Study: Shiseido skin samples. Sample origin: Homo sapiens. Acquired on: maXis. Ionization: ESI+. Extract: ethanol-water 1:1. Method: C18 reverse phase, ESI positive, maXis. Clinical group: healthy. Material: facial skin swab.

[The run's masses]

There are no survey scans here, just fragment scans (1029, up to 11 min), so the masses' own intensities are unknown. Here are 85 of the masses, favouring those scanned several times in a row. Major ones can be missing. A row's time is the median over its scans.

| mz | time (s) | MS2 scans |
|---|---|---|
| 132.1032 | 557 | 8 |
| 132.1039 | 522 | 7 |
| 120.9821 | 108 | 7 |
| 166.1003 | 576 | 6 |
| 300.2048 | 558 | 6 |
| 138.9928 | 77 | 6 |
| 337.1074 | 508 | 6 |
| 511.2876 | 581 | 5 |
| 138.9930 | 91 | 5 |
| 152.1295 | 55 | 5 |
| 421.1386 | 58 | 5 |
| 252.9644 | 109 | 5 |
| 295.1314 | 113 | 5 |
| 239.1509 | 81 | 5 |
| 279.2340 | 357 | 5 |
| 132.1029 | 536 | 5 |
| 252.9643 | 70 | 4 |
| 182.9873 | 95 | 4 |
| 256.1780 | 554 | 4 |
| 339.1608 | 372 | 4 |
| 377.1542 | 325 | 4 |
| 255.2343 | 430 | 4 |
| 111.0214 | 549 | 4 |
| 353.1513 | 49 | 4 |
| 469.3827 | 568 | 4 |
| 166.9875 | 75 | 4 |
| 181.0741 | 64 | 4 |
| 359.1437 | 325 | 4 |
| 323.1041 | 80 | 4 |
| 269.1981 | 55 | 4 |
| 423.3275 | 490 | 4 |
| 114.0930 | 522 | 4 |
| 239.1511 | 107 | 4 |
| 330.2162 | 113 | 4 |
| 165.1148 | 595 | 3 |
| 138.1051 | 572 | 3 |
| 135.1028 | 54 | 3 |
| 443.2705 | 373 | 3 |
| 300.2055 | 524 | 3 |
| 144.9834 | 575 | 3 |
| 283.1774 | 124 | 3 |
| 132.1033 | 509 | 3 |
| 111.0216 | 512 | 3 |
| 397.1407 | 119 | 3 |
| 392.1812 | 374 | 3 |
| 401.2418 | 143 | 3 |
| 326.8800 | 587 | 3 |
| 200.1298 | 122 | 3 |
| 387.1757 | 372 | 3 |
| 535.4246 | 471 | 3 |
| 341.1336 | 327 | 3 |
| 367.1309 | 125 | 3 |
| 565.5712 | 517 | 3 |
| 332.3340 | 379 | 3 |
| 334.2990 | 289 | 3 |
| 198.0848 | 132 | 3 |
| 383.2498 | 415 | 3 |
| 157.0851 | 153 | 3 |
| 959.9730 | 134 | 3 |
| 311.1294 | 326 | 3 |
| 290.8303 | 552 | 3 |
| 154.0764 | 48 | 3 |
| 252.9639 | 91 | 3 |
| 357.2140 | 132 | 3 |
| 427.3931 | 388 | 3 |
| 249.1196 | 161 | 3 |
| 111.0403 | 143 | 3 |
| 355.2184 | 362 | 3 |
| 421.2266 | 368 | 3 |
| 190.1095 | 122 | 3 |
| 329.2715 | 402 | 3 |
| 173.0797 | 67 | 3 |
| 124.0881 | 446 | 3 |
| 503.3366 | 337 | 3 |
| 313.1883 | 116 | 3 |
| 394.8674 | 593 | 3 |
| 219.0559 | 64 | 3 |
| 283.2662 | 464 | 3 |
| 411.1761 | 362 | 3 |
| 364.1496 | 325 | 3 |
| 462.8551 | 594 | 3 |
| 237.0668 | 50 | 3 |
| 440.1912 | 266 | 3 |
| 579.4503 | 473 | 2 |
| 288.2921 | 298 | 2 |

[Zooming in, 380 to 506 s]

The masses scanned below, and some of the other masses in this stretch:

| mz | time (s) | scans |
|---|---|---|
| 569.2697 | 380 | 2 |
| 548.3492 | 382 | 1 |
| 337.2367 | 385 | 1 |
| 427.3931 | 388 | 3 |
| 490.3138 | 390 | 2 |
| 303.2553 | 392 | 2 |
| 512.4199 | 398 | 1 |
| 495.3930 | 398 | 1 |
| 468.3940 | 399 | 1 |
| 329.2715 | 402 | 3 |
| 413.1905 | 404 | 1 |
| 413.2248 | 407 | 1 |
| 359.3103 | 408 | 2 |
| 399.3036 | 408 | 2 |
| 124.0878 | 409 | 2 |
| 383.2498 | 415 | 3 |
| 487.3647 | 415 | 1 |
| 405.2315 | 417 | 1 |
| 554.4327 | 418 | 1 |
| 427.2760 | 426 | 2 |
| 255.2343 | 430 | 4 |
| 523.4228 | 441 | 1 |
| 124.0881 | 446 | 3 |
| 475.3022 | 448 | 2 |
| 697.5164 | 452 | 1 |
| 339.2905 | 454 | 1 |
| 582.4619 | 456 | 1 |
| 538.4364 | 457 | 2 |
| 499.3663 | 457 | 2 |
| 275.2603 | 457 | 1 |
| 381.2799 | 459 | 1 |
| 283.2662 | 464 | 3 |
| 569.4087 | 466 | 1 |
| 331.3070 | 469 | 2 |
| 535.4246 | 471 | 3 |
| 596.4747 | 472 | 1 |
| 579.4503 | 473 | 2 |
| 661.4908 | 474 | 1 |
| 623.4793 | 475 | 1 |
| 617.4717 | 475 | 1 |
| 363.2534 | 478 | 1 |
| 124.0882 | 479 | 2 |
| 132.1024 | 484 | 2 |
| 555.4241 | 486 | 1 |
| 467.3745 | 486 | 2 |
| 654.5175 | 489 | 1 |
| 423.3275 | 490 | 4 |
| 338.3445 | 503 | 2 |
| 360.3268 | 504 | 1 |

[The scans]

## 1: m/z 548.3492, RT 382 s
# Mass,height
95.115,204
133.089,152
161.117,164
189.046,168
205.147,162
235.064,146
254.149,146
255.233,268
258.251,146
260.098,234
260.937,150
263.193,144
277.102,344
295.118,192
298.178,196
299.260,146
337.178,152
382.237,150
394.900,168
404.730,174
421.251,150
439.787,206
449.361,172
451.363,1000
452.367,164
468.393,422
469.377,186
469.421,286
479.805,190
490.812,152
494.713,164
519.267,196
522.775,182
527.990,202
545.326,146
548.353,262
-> Tentative composition C24H54NO10S+. This ion alone may not settle the call.

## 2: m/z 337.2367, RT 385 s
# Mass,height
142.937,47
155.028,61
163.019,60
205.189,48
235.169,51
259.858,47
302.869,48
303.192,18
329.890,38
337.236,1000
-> Tentative composition C20H33O4+. This scan alone may not settle the call.

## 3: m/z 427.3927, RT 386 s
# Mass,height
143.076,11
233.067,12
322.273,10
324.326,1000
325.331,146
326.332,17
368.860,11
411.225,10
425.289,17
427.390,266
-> [M+H]+ of C25H50N2O3; a weak lead is carboxymethyl-dimethyl-[3-(octadecanoylamino)propyl]azanium, CCCCCCCCCCCCCCCCCC(=O)NCCC[N+](C)(C)CC(=O)[O-] or something close to it. Estimated probability 0.69.
Peak assignments: 427.390 precursor; 324.326 C21H42NO+

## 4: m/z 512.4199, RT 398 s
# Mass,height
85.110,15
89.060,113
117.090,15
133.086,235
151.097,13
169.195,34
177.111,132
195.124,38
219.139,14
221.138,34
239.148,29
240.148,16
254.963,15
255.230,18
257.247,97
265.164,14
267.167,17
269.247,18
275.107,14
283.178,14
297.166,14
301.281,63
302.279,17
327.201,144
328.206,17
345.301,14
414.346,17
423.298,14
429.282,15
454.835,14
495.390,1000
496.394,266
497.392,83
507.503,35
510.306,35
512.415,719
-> [M+NH4]+ of C26H54O8; a weak lead is Dodecylheptaglycol, CCCCCCCCCCCCOCCOCCOCCOCCOCCOCCOCCO or something close to it. Estimated probability 0.55. Likely class: Organooxygen compounds.
Peak assignments: 512.415 precursor; 495.390 C26H55O8+; 327.201 C14H31O8+; 257.247 C16H33O2+; 177.111 C8H17O4+; 133.086 C6H13O3+; 89.060 C4H9O2+

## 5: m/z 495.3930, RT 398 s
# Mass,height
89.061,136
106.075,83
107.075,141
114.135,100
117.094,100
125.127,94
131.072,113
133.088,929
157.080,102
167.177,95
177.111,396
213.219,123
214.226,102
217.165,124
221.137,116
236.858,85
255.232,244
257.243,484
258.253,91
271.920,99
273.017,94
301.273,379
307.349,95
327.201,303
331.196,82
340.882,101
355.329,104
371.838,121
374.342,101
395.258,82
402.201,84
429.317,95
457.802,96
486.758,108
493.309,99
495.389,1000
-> Appears at about the same time as scan 4, and the two masses fit one molecule, C26H54O8, as [M+NH4]+ there and [M+H]+ here. The ion is then C26H55O8+.

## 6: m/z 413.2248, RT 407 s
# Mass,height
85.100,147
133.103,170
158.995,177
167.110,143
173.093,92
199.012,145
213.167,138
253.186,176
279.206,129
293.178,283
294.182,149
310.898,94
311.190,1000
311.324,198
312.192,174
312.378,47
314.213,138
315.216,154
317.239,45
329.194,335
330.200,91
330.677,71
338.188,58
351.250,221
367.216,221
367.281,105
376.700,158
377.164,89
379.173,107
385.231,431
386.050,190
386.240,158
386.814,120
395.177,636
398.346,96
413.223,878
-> Losses from the precursor: CO to 385.231. Low-mass fragments fit 85.100 C6H13+.

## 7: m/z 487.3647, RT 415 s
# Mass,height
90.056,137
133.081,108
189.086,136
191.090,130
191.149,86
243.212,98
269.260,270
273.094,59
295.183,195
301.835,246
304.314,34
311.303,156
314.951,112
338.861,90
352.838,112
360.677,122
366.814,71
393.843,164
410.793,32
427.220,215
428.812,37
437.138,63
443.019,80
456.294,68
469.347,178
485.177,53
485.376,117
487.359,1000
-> Tentative composition C25H52NaO7+. This ion alone may not settle the call. Much of the strong signal is not assigned to this ion.

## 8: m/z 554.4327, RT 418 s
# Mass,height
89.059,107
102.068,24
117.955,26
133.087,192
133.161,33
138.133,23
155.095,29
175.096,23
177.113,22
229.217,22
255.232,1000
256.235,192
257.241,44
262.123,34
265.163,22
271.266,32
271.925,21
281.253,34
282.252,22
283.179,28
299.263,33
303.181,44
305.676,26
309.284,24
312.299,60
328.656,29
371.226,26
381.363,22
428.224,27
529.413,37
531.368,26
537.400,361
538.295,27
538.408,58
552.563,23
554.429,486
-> [M+NH4]+ of C28H56O9; a weak lead is CCCCCCCCCCCCCC(=O)OCCOCCOCCOCCOCCOCCOCCO or something close to it. This scan alone may not settle the call. Estimated probability 0.61.
Peak assignments: 554.429 precursor; 537.400 C28H57O9+; 303.181 C15H27O6+; 255.232 C16H31O2+; 133.087 C6H13O3+; 89.059 C4H9O2+

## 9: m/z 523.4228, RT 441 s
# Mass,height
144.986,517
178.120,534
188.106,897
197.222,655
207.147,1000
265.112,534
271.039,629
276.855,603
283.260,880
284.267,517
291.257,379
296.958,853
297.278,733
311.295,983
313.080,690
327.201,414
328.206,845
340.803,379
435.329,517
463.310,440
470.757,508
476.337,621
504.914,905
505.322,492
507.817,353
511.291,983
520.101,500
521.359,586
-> Tentative composition C28H59O8+. This ion alone may not settle the call. Much of the strong signal is not assigned to this ion.

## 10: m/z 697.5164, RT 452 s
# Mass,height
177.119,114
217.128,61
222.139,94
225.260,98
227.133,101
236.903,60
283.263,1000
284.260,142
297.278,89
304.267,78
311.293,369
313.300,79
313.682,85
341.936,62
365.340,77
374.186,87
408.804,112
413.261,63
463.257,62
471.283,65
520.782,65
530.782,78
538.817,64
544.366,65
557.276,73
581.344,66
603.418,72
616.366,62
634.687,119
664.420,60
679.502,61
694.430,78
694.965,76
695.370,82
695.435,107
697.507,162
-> Formula candidates: C42H69N2O6+ 0.18.

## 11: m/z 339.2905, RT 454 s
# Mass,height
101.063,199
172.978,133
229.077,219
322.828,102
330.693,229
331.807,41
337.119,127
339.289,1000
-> Tentative composition C19H40NaO3+. This ion alone may not settle the call.

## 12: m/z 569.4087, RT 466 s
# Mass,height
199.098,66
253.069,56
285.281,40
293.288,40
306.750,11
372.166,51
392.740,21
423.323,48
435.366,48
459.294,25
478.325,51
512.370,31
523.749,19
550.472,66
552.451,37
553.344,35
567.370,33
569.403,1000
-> [M+Na]+ of C30H58O8; a weak lead is CCCCCCCCC=CCCCCCCCC(=O)OCCOCCOCCOCCOCCOCCO or something close to it. This ion alone may not settle the call. Estimated probability 0.60.
Peak assignments: 569.403 precursor; 435.366 C24H51O6+; 285.281 C18H37O2+; 199.098 C10H15O4+

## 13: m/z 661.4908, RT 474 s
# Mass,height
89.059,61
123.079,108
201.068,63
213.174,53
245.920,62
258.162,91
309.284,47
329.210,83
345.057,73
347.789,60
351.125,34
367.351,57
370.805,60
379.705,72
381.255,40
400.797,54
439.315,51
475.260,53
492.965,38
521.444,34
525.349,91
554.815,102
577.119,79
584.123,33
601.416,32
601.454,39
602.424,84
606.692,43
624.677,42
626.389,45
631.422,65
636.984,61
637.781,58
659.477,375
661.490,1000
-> Tentative composition C34H70NaO10+. This ion alone may not settle the call.

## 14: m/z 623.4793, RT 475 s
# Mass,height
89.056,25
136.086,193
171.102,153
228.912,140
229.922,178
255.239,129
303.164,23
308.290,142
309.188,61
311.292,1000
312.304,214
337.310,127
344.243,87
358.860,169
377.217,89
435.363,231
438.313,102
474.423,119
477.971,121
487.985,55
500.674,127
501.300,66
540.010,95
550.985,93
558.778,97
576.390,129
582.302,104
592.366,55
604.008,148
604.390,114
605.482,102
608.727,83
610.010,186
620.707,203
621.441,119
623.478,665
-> Tentative composition C33H67O10+. This scan alone may not settle the call.

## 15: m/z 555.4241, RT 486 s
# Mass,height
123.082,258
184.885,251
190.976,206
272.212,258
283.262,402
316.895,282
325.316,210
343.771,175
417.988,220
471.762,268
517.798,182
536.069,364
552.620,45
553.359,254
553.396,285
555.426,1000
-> Tentative composition C30H60NaO7+. This ion alone may not settle the call. Much of the strong signal is not assigned to this ion.

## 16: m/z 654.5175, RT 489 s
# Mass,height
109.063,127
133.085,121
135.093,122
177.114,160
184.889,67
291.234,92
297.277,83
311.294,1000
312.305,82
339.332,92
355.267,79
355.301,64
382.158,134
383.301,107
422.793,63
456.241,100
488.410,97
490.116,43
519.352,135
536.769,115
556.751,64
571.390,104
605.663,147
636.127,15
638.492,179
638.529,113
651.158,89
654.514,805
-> Tentative composition C34H72NO10+. Estimated probability 0.68.
Possible structures for C34H68O10 [M+NH4]+ (probability): CCCCCCCCCCCCCCCCCC(=O)OCCOCCOCCOCCOCCOCCOCCOCCO: 48%; not listed: 52%
Peak assignments: 654.514 precursor; 638.492 C33H68NO10+; 355.301 C25H39O+; 355.267 C24H35O2+; 311.294 C20H39O2+; 297.277 C19H37O2+; 291.234 C19H31O2+; 109.063 C7H9O+

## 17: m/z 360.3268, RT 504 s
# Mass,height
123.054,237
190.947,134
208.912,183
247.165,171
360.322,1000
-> Composition C22H43NNaO+; not identified further. This ion alone may not settle the call.

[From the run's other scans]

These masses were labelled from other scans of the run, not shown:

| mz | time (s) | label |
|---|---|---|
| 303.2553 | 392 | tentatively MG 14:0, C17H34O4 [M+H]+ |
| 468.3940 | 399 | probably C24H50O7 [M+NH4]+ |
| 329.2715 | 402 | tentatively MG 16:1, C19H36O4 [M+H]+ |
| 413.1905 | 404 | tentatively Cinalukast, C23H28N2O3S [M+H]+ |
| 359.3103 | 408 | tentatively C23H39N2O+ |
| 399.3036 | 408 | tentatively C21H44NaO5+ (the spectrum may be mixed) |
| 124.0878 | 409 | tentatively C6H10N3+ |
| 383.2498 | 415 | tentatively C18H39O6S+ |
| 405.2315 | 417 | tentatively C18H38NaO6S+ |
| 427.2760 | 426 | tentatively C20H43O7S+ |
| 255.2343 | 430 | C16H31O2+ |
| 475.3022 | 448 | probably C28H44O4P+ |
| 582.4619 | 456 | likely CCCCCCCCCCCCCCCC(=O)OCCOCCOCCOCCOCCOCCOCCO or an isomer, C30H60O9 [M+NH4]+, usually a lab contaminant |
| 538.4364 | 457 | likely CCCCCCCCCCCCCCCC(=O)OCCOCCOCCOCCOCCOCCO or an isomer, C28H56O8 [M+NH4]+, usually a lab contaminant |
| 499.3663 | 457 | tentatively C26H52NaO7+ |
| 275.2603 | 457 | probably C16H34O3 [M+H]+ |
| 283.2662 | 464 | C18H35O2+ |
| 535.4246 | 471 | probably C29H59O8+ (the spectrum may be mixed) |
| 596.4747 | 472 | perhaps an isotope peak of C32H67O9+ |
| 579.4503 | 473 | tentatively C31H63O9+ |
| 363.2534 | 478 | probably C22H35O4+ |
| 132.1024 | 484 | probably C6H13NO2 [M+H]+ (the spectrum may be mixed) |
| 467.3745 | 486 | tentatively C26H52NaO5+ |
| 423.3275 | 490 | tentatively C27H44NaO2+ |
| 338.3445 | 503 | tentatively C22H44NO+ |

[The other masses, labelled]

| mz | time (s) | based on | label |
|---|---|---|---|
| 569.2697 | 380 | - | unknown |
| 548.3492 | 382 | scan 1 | tentatively C24H54NO10S+ |
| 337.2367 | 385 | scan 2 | tentatively C20H33O4+ |
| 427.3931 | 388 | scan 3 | tentatively carboxymethyl-dimethyl-[3-(octadecanoylamino)propyl]azanium or an isomer, C25H50N2O3 [M+H]+, usually a lab contaminant |
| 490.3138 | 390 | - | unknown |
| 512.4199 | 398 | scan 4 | tentatively Dodecylheptaglycol or an isomer, C26H54O8 [M+NH4]+, usually a lab contaminant |
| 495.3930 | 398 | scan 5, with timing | probably [M+H]+ of the molecule that gives 512.4199 (tentatively Dodecylheptaglycol or an isomer), usually a lab contaminant |
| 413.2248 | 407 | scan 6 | unknown |
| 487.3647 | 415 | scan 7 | tentatively C25H52NaO7+ (the spectrum may be mixed) |
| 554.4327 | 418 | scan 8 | tentatively CCCCCCCCCCCCCC(=O)OCCOCCOCCOCCOCCOCCOCCO or an isomer, C28H56O9 [M+NH4]+, usually a lab contaminant |
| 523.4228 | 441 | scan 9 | tentatively C28H59O8+ (the spectrum may be mixed) |
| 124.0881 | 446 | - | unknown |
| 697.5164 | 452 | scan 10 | unknown |
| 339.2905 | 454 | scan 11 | tentatively C19H40NaO3+ |
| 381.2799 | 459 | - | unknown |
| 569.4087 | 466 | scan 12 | tentatively CCCCCCCCC=CCCCCCCCC(=O)OCCOCCOCCOCCOCCOCCO or an isomer, C30H58O8 [M+Na]+, usually a lab contaminant |
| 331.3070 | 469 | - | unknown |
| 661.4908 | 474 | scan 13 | tentatively C34H70NaO10+ |
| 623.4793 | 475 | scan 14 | tentatively C33H67O10+ |
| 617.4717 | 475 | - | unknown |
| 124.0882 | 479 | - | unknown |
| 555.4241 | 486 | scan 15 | tentatively C30H60NaO7+ (the spectrum may be mixed) |
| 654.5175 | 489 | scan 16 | tentatively C34H72NO10+ |
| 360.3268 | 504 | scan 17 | probably C22H43NNaO+ |

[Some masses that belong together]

- At 398 s, 2 masses probably come from one molecule, tentatively Dodecylheptaglycol or an isomer (C26H54O8), usually a lab contaminant: 512.4199 [M+NH4]+ and 495.3930 [M+H]+.